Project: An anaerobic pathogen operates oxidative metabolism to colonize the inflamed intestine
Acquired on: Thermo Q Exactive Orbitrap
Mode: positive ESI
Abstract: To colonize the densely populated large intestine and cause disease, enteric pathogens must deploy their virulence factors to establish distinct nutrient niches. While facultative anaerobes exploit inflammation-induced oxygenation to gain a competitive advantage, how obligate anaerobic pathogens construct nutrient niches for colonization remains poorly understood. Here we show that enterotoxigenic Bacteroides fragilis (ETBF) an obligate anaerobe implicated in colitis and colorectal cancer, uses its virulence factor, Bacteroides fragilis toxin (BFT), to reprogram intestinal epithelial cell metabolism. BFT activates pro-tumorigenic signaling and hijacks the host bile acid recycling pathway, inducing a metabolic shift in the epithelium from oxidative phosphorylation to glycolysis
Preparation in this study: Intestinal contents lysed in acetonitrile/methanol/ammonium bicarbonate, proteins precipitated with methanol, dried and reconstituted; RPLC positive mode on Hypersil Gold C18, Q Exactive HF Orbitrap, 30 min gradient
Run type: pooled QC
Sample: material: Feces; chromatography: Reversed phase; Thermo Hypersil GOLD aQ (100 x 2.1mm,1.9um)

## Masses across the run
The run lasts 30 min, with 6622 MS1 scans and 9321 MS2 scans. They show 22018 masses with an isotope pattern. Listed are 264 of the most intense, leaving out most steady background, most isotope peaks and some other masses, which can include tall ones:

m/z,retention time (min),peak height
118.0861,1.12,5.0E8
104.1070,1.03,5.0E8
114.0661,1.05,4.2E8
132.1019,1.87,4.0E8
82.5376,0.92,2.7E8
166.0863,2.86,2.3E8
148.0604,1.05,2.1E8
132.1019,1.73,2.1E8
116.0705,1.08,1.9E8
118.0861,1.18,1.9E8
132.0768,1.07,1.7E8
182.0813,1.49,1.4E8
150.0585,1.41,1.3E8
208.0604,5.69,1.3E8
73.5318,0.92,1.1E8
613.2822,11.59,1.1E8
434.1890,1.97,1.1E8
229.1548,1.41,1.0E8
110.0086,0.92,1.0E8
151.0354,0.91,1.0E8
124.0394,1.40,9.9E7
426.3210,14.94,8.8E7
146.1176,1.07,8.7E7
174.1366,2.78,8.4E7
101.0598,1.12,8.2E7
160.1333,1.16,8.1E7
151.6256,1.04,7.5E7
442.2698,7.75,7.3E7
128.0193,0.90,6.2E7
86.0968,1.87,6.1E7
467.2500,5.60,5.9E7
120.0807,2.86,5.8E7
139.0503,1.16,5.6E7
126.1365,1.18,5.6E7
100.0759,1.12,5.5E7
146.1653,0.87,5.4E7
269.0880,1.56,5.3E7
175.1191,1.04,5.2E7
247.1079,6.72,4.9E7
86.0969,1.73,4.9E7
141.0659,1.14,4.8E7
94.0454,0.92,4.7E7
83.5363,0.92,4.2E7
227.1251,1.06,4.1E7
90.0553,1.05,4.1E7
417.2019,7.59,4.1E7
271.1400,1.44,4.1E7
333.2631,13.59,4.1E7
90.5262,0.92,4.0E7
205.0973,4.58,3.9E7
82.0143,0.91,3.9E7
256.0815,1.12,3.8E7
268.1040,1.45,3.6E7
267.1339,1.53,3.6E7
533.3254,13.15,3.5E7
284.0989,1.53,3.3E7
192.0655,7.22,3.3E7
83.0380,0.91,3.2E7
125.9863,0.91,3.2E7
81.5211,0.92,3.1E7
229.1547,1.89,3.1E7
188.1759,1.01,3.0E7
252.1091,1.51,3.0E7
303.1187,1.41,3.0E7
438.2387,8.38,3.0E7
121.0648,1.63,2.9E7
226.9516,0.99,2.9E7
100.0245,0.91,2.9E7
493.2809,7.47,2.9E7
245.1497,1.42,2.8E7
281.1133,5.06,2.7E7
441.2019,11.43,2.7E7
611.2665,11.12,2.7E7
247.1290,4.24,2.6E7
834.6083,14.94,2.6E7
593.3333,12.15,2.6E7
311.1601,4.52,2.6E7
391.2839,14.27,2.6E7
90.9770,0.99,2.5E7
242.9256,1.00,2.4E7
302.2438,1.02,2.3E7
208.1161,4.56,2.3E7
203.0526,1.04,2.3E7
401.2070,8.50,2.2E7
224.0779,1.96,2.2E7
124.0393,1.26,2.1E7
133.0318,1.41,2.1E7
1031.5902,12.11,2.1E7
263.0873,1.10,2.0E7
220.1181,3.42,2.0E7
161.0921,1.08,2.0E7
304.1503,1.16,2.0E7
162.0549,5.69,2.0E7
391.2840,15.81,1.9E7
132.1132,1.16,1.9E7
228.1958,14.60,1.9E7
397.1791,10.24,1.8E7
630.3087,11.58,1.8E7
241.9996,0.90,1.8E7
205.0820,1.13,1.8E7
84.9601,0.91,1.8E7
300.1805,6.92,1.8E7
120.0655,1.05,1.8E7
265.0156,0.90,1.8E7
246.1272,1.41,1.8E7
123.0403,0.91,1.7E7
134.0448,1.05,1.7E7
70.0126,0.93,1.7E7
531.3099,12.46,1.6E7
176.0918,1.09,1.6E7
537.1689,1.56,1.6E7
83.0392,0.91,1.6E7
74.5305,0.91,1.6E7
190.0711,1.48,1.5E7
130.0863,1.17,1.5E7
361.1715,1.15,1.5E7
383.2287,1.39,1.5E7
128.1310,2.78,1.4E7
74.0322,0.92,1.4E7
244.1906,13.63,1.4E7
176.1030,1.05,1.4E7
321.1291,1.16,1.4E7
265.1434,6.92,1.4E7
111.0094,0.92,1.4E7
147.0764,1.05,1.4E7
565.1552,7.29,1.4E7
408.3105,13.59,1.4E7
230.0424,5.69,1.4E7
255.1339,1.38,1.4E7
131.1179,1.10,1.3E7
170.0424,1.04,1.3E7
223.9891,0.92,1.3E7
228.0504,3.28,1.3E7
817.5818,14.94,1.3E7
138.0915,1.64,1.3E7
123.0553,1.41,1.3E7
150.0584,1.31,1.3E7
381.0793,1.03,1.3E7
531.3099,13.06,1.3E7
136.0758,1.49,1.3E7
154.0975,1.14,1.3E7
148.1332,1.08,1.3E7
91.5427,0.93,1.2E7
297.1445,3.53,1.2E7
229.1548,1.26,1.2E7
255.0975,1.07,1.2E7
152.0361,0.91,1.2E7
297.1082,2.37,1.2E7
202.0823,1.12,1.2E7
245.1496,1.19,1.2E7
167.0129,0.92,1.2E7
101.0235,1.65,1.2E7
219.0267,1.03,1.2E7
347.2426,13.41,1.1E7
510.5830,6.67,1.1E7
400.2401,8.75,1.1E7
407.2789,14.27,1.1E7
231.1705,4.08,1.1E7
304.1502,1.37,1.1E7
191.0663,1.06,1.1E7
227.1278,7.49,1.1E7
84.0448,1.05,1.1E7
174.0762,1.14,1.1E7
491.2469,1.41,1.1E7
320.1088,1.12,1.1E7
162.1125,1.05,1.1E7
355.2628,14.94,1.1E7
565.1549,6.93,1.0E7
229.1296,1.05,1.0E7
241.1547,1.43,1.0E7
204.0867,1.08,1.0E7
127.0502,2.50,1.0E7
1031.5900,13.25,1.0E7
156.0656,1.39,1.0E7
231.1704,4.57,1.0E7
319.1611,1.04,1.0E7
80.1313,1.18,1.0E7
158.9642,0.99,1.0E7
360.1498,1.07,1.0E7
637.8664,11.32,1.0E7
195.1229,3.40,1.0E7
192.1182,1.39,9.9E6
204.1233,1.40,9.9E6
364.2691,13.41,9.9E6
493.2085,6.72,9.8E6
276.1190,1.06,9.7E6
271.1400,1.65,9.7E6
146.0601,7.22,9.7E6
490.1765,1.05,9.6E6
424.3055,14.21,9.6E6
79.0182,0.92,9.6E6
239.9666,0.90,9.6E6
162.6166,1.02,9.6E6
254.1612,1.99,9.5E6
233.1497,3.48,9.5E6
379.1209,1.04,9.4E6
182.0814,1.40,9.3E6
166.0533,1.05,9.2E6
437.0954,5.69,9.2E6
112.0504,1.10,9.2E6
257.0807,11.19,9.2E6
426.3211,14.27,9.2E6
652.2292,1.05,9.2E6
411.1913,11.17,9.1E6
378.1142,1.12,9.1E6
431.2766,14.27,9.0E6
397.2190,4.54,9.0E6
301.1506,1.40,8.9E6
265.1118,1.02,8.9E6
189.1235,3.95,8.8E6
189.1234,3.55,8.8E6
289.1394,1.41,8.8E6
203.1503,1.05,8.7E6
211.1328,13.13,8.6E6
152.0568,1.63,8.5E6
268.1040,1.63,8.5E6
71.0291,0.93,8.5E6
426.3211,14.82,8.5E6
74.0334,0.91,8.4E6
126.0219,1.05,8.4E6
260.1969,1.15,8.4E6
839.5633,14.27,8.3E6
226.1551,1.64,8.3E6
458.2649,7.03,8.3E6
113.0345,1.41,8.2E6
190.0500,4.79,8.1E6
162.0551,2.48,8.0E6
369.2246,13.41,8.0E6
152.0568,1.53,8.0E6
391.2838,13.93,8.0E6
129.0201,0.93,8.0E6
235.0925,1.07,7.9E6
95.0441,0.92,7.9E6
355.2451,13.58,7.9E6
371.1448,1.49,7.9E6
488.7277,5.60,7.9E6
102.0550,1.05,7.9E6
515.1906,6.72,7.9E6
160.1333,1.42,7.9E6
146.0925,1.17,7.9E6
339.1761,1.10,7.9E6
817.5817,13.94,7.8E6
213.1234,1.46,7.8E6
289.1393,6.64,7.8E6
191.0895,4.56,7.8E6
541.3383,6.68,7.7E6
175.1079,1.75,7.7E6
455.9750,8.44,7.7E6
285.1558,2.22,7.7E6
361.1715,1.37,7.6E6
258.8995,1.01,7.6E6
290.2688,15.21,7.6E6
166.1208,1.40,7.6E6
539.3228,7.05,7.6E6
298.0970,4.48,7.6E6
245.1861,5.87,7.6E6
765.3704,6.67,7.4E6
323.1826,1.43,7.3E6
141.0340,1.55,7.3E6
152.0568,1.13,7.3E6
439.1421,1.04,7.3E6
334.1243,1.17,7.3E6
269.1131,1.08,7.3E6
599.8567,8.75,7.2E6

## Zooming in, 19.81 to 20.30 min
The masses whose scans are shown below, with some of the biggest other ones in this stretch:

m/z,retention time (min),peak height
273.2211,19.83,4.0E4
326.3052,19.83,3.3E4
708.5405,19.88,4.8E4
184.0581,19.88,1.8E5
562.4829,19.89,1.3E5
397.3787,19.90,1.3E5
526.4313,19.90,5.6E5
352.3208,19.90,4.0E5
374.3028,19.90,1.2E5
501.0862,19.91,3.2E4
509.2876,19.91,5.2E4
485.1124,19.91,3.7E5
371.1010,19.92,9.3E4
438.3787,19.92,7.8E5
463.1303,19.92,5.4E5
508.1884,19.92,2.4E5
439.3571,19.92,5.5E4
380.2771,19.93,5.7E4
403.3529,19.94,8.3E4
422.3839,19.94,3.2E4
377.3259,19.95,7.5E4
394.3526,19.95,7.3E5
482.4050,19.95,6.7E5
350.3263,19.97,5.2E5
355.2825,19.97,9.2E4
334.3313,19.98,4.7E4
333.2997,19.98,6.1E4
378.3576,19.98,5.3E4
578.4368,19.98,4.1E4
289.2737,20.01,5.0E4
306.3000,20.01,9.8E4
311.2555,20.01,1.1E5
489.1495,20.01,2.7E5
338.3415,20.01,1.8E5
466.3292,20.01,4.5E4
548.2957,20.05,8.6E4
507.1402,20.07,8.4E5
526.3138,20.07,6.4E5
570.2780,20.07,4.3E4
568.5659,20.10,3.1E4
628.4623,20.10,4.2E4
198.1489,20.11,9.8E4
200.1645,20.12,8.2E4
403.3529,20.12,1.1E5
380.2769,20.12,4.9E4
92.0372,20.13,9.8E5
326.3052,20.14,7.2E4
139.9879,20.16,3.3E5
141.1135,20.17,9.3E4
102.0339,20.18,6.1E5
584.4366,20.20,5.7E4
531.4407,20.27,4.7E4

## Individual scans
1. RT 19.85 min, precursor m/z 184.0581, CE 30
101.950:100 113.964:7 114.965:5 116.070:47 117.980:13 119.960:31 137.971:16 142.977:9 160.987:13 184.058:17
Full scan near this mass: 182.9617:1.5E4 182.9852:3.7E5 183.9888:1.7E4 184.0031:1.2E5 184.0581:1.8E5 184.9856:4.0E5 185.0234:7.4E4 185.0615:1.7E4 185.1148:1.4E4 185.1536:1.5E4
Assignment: Likely inorganic or metal-containing ion. Confidence 0.80.

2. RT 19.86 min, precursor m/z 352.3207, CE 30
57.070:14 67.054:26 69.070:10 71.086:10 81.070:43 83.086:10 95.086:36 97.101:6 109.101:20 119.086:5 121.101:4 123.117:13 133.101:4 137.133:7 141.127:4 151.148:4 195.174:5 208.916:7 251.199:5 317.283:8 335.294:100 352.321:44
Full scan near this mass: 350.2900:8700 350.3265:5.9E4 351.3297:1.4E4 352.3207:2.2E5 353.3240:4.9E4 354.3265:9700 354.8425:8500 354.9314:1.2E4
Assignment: Ion formula C22H42NO2+; adduct and structure open. Confidence 0.99.
Peak assignments:
57.070: C4H9+
67.054: C5H7+
69.070: C5H9+
71.086: C5H11+
81.070: C6H9+
83.086: C6H11+
95.086: C7H11+
97.101: C7H13+
109.101: C8H13+
119.086: C9H11+
121.101: C9H13+
123.117: C9H15+
133.101: C10H13+
137.133: C10H17+
141.127: C9H17O+
151.148: C11H19+
195.174: C13H23O+
317.283: C22H37O+ loss of H2O + NH3
335.294: C22H39O2+ loss of NH3
352.321: C22H42NO2+ (precursor)

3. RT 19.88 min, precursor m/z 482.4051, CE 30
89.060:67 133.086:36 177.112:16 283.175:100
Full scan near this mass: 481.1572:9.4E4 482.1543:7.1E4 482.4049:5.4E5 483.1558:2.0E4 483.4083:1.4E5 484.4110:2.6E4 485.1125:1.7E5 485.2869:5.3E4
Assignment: Likely formula C25H52O7 ([M+NH4]+, ion C25H56NO7+). Confidence 0.91. Likely class: Organooxygen compounds.
Structure candidates for C25H52O7 [M+NH4]+, most likely first:
CCCCCCCCCCCCCOCCOCCOCCOCCOCCOCCO (28%)
CCCCCCCCCCCC(C)OCCOCCOCCOCCOCCOCCO (in silico) (6%)
none of these (66%)
Peak assignments:
283.175: C12H27O7+

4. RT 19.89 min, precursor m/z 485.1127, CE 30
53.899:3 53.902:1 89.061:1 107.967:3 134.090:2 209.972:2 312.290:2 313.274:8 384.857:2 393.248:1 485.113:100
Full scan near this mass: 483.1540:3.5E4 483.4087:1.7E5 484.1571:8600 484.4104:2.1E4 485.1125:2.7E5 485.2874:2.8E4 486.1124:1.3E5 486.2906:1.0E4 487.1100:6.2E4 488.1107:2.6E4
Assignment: Tentative composition C23H21F3N2NaO3S+. This ion alone may not settle the call.

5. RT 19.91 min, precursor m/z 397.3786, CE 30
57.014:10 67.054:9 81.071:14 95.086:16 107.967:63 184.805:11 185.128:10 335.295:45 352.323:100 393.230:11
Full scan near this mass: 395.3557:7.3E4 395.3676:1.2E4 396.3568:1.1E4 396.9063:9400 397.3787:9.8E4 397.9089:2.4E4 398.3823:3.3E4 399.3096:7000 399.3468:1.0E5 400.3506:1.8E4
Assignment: Tentative composition C24H49N2O2+. This scan alone may not settle the call.

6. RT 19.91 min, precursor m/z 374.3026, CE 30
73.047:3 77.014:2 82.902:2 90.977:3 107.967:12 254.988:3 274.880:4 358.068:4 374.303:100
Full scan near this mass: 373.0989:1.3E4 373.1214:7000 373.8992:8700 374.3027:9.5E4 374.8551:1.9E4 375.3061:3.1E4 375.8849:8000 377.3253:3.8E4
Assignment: Ion formula C22H41NNaO2+; adduct and structure open. This ion alone may not settle the call.

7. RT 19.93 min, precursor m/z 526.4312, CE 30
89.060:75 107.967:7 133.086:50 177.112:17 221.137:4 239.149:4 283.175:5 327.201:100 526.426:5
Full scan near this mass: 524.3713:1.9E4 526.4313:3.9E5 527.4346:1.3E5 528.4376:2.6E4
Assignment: Likely formula C27H56O8 ([M+NH4]+, ion C27H60NO8+). Confidence 0.89. Likely class: Organooxygen compounds.
Peak assignments:
239.149: C10H23O6+
283.175: C12H27O7+
327.201: C14H31O8+
526.426: C27H60NO8+ (precursor)

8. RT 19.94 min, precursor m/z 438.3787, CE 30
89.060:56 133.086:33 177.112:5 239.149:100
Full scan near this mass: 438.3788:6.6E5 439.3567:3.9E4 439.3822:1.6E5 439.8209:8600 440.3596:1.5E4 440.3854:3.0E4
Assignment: Likely formula C23H48O6 ([M+NH4]+, ion C23H52NO6+). Confidence 0.88. Likely class: Organooxygen compounds.
Structure candidates for C23H48O6 [M+NH4]+, most likely first:
2-[2-[2-[2-(2-tridecoxyethoxy)ethoxy]ethoxy]ethoxy]ethanol, CCCCCCCCCCCCCOCCOCCOCCOCCOCCO (20%)
CCCCCCCCCCCC(C)OCCOCCOCCOCCOCCO (in silico) (11%)
none of these (69%)
Peak assignments:
239.149: C10H23O6+

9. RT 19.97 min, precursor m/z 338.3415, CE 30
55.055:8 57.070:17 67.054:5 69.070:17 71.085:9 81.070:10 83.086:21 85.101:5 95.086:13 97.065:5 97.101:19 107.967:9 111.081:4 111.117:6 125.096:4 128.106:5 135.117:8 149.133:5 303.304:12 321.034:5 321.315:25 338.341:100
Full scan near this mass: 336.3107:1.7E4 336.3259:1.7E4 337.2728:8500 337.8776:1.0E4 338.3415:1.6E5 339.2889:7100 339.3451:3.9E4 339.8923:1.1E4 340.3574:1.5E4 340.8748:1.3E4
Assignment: A weak lead: FA 22:1 amide, C22H43NO, [M+H]+. Confidence 0.56.
Peak assignments:
55.055: C4H7+
57.070: C4H9+
67.054: C5H7+
69.070: C5H9+
71.085: C5H11+
81.070: C6H9+
83.086: C6H11+
85.101: C6H13+
95.086: C7H11+
97.065: C6H9O+
97.101: C7H13+
111.081: C7H11O+
111.117: C8H15+
125.096: C8H13O+
128.106: C7H14NO+
135.117: C10H15+
149.133: C11H17+
303.304: C22H39+ loss of H2O + NH3
321.315: C22H41O+ loss of NH3
338.341: C22H44NO+ (precursor)

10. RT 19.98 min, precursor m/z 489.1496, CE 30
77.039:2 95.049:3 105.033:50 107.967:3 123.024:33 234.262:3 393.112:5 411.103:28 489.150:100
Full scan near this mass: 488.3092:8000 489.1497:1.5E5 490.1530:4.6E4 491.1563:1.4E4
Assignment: Tentative composition C32H22FO4+. Confidence 0.57.
Peak assignments:
77.039: C6H5+
105.033: C7H5O+
393.112: C26H17O4+ loss of C6H5F
411.103: C26H16FO4+ loss of C6H6
489.150: C32H22FO4+ (precursor)

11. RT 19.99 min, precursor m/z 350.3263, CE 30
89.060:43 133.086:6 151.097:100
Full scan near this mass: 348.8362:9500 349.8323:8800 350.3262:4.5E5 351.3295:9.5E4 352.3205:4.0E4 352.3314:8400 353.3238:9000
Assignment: [M+NH4]+ of C19H40O4; a weak lead is 2-[2-(2-tridecoxyethoxy)ethoxy]ethanol, CCCCCCCCCCCCCOCCOCCOCCO or something close to it. Confidence 0.50. Likely class: Organooxygen compounds.
Peak assignments:
151.097: C6H15O4+

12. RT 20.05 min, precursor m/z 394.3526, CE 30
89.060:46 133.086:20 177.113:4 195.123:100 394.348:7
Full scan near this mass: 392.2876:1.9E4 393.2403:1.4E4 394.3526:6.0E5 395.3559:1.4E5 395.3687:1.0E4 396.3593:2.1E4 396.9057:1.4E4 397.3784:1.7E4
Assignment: Likely formula C21H44O5 ([M+NH4]+, ion C21H48NO5+). Confidence 0.98. Likely class: Organooxygen compounds.
Structure candidates for C21H44O5 [M+NH4]+, most likely first:
2-[2-[2-(2-tridecoxyethoxy)ethoxy]ethoxy]ethanol, CCCCCCCCCCCCCOCCOCCOCCOCCO (13%)
2-[2-[2-(2-tridecan-7-yloxyethoxy)ethoxy]ethoxy]ethanol, CCCCCCC(CCCCCC)OCCOCCOCCOCCO (6%)
CCCCCCCCCCCC(C)OCCOCCOCCOCCO (in silico) (4%)
none of these (77%)
Peak assignments:
195.123: C8H19O5+

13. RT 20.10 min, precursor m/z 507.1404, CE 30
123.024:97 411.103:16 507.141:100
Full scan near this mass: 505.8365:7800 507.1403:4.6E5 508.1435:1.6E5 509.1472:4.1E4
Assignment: Tentative composition C32H21F2O4+. Confidence 0.58.
Structure candidates for C32H20F2O4 [M+H]+, most likely first:
O=C(c1ccc(F)cc1)c1ccc(Oc2ccc(Oc3ccc(C(=O)c4ccc(F)cc4)cc3)cc2)cc1 (19%)
Cc1c(C(=O)c2ccc(F)cc2)oc2ccc(-c3ccc4oc(C(=O)c5ccc(F)cc5)c(C)c4c3)cc12 (in silico) (4%)
O=C(c1ccc(F)cc1)c1ccc(Oc2cccc(Oc3ccc(C(=O)c4ccc(F)cc4)cc3)c2)cc1 (in silico) (3%)
none of these (74%)
Peak assignments:
123.024: C7H4FO+
507.141: C32H21F2O4+ (precursor)

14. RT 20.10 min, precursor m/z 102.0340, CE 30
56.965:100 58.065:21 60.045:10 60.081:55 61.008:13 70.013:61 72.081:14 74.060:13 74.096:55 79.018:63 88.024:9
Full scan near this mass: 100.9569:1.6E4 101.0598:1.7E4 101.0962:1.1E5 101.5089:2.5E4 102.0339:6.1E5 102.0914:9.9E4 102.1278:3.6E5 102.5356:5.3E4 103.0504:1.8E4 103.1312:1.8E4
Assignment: No annotation.

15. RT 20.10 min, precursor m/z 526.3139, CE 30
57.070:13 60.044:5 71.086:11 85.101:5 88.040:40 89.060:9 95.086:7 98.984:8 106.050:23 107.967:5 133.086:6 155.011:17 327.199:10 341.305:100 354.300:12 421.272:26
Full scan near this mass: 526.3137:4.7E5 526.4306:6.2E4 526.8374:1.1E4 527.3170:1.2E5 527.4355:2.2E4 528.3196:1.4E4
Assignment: [M+H]+ of C24H48NO9P. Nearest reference: LPS 18:0; the fit is partial. Class: lysophosphatidylserine.
Peak assignments:
95.086: C7H11+
98.984: H4O4P+
106.050: C3H8NO3+
133.086: C6H13O3+
155.011: C3H8O5P+
341.305: C21H41O3+
354.300: C21H40NO3+
421.272: C21H42O6P+

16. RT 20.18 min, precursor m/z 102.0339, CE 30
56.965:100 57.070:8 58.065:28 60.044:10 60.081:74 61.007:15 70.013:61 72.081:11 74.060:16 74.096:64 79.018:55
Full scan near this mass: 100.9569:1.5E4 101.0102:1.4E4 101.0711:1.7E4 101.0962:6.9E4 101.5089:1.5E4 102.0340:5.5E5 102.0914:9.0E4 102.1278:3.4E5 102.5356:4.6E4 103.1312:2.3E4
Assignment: Unassigned. The spectrum may be mixed.

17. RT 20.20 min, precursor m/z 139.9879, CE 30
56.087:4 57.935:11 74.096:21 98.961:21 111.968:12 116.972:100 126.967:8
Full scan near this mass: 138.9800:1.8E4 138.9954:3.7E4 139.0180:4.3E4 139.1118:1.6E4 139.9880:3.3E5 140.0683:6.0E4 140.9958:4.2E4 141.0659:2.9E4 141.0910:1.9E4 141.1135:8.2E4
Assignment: Likely nickel adduct ion: NiC4H6N2+. Confidence 0.60.

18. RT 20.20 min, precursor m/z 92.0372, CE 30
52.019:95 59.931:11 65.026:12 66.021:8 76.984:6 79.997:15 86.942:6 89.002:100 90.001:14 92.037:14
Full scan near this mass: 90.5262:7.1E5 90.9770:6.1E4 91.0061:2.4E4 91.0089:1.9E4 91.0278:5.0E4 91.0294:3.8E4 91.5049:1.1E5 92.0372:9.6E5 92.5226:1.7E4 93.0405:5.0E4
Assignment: Neutral losses: HCN to 65.026. By mass alone: 52.019 C3H2N+.

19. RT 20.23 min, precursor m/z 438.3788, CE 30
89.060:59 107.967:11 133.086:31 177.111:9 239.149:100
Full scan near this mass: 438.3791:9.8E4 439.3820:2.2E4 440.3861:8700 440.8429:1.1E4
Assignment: Likely formula C23H48O6 ([M+NH4]+, ion C23H52NO6+). Confidence 0.92. Likely class: Organooxygen compounds.
Structure candidates for C23H48O6 [M+NH4]+, most likely first:
2-[2-[2-[2-(2-tridecoxyethoxy)ethoxy]ethoxy]ethoxy]ethanol, CCCCCCCCCCCCCOCCOCCOCCOCCOCCO (15%)
CCCCCCCCCCCC(C)OCCOCCOCCOCCOCCO (in silico) (5%)
none of these (80%)
Peak assignments:
239.149: C10H23O6+

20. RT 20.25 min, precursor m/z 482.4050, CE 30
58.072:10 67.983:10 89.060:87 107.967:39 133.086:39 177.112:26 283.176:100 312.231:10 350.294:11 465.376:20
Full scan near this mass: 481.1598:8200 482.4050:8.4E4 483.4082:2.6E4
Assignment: Likely formula C25H52O7 ([M+NH4]+, ion C25H56NO7+). Confidence 0.89. Likely class: Organooxygen compounds.
Structure candidates for C25H52O7 [M+NH4]+, most likely first:
CCCCCCCCCCCCCOCCOCCOCCOCCOCCOCCO (28%)
CCCCCCCCCCCC(C)OCCOCCOCCOCCOCCOCCO (in silico) (6%)
none of these (66%)
Peak assignments:
283.176: C12H27O7+

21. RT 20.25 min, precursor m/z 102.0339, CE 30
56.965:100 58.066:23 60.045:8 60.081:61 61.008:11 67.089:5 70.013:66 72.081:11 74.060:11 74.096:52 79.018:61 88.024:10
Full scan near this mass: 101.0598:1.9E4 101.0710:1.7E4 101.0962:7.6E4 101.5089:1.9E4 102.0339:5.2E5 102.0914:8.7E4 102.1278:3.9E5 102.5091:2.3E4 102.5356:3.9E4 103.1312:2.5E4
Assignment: Not annotated. The spectrum may be mixed.

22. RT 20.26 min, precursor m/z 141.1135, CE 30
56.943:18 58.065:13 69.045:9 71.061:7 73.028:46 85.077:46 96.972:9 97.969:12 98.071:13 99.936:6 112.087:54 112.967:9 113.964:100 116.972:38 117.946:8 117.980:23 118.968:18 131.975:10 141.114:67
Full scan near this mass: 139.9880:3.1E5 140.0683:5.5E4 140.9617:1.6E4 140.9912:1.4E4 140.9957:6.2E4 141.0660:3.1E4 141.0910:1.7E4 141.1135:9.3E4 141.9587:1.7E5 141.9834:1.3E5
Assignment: Ion formula C6H13N4+; adduct and structure open. Much of the strong signal is not assigned to this ion. The spectrum may be mixed.

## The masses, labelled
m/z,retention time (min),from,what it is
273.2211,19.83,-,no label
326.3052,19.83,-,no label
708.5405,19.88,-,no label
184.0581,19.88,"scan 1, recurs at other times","probably an inorganic or metal-containing ion (perhaps background, or a peak's tail)"
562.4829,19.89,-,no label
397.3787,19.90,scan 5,tentatively C24H49N2O2+
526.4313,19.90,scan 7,probably C27H56O8 [M+NH4]+
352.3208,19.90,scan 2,C22H42NO2+
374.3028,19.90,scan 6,probably C22H41NNaO2+
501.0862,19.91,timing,probably [M+K]+ of the molecule that gives 485.1124 (tentatively C23H21F3N2O3S)
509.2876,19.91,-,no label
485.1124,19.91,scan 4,"tentatively C23H21F3N2NaO3S+, which with 463.1303 and 501.0862 fits [M+Na]+ of C23H21F3N2O3S"
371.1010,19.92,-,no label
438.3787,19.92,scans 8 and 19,probably C23H48O6 [M+NH4]+
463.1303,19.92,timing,probably [M+H]+ of the molecule that gives 485.1124 (tentatively C23H21F3N2O3S)
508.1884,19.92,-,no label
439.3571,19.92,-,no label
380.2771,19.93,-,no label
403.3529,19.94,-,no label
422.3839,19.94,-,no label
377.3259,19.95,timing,probably [M+H]+ of the molecule that gives 394.3526 (C21H44O5)
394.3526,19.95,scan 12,probably C21H44O5 [M+NH4]+
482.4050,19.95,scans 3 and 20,probably C25H52O7 [M+NH4]+
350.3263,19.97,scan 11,"tentatively 2-[2-(2-tridecoxyethoxy)ethoxy]ethanol or an isomer, C19H40O4 [M+NH4]+, usually a lab contaminant"
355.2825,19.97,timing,"probably [M+Na]+ of the molecule that gives 350.3263 (tentatively 2-[2-(2-tridecoxyethoxy)ethoxy]ethanol or an isomer), usually a lab contaminant"
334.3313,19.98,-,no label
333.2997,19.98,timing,"probably [M+H]+ of the molecule that gives 350.3263 (tentatively 2-[2-(2-tridecoxyethoxy)ethoxy]ethanol or an isomer), usually a lab contaminant"
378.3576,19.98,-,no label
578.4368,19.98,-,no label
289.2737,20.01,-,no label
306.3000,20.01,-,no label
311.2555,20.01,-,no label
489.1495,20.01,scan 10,tentatively C32H22FO4+
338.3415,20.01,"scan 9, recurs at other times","tentatively FA 22:1 amide, C22H43NO [M+H]+, usually a lab contaminant (perhaps background, or a peak's tail)"
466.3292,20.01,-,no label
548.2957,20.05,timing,probably [M+Na]+ of the molecule that gives 526.3138 (tentatively LPS 18:0 or an isomer)
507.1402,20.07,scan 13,tentatively C32H21F2O4+
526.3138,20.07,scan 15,"tentatively LPS 18:0 or an isomer, C24H48NO9P [M+H]+"
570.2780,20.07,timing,probably [M+2Na-H]+ of the molecule that gives 526.3138 (tentatively LPS 18:0 or an isomer)
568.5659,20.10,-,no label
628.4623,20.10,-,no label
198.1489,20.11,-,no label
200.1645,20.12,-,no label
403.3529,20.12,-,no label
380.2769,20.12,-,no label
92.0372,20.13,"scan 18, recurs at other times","no label (perhaps background, or a peak's tail)"
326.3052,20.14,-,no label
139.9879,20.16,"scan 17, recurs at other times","probably a nickel adduct ion (perhaps background, or a peak's tail)"
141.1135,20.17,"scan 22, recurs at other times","probably C6H13N4+ (the spectrum may be mixed) (perhaps background, or a peak's tail)"
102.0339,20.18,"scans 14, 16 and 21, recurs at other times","no label (perhaps background, or a peak's tail)"
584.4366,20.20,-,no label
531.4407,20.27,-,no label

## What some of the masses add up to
- At 19.91 min, 3 masses probably come from one molecule, C23H21F3N2O3S: 485.1124 [M+Na]+, 463.1303 [M+H]+ and 501.0862 [M+K]+.
- At 19.95 min, 2 masses probably come from one molecule, C21H44O5: 394.3526 [M+NH4]+ and 377.3259 [M+H]+.
- At 19.97 min, 3 masses probably come from one molecule, tentatively 2-[2-(2-tridecoxyethoxy)ethoxy]ethanol or an isomer (C19H40O4), usually a lab contaminant: 350.3263 [M+NH4]+, 333.2997 [M+H]+ and 355.2825 [M+Na]+.
- At 20.07 min, 3 masses probably come from one molecule, tentatively LPS 18:0 or an isomer (C24H48NO9P): 526.3138 [M+H]+, 548.2957 [M+Na]+ and 570.2780 [M+2Na-H]+.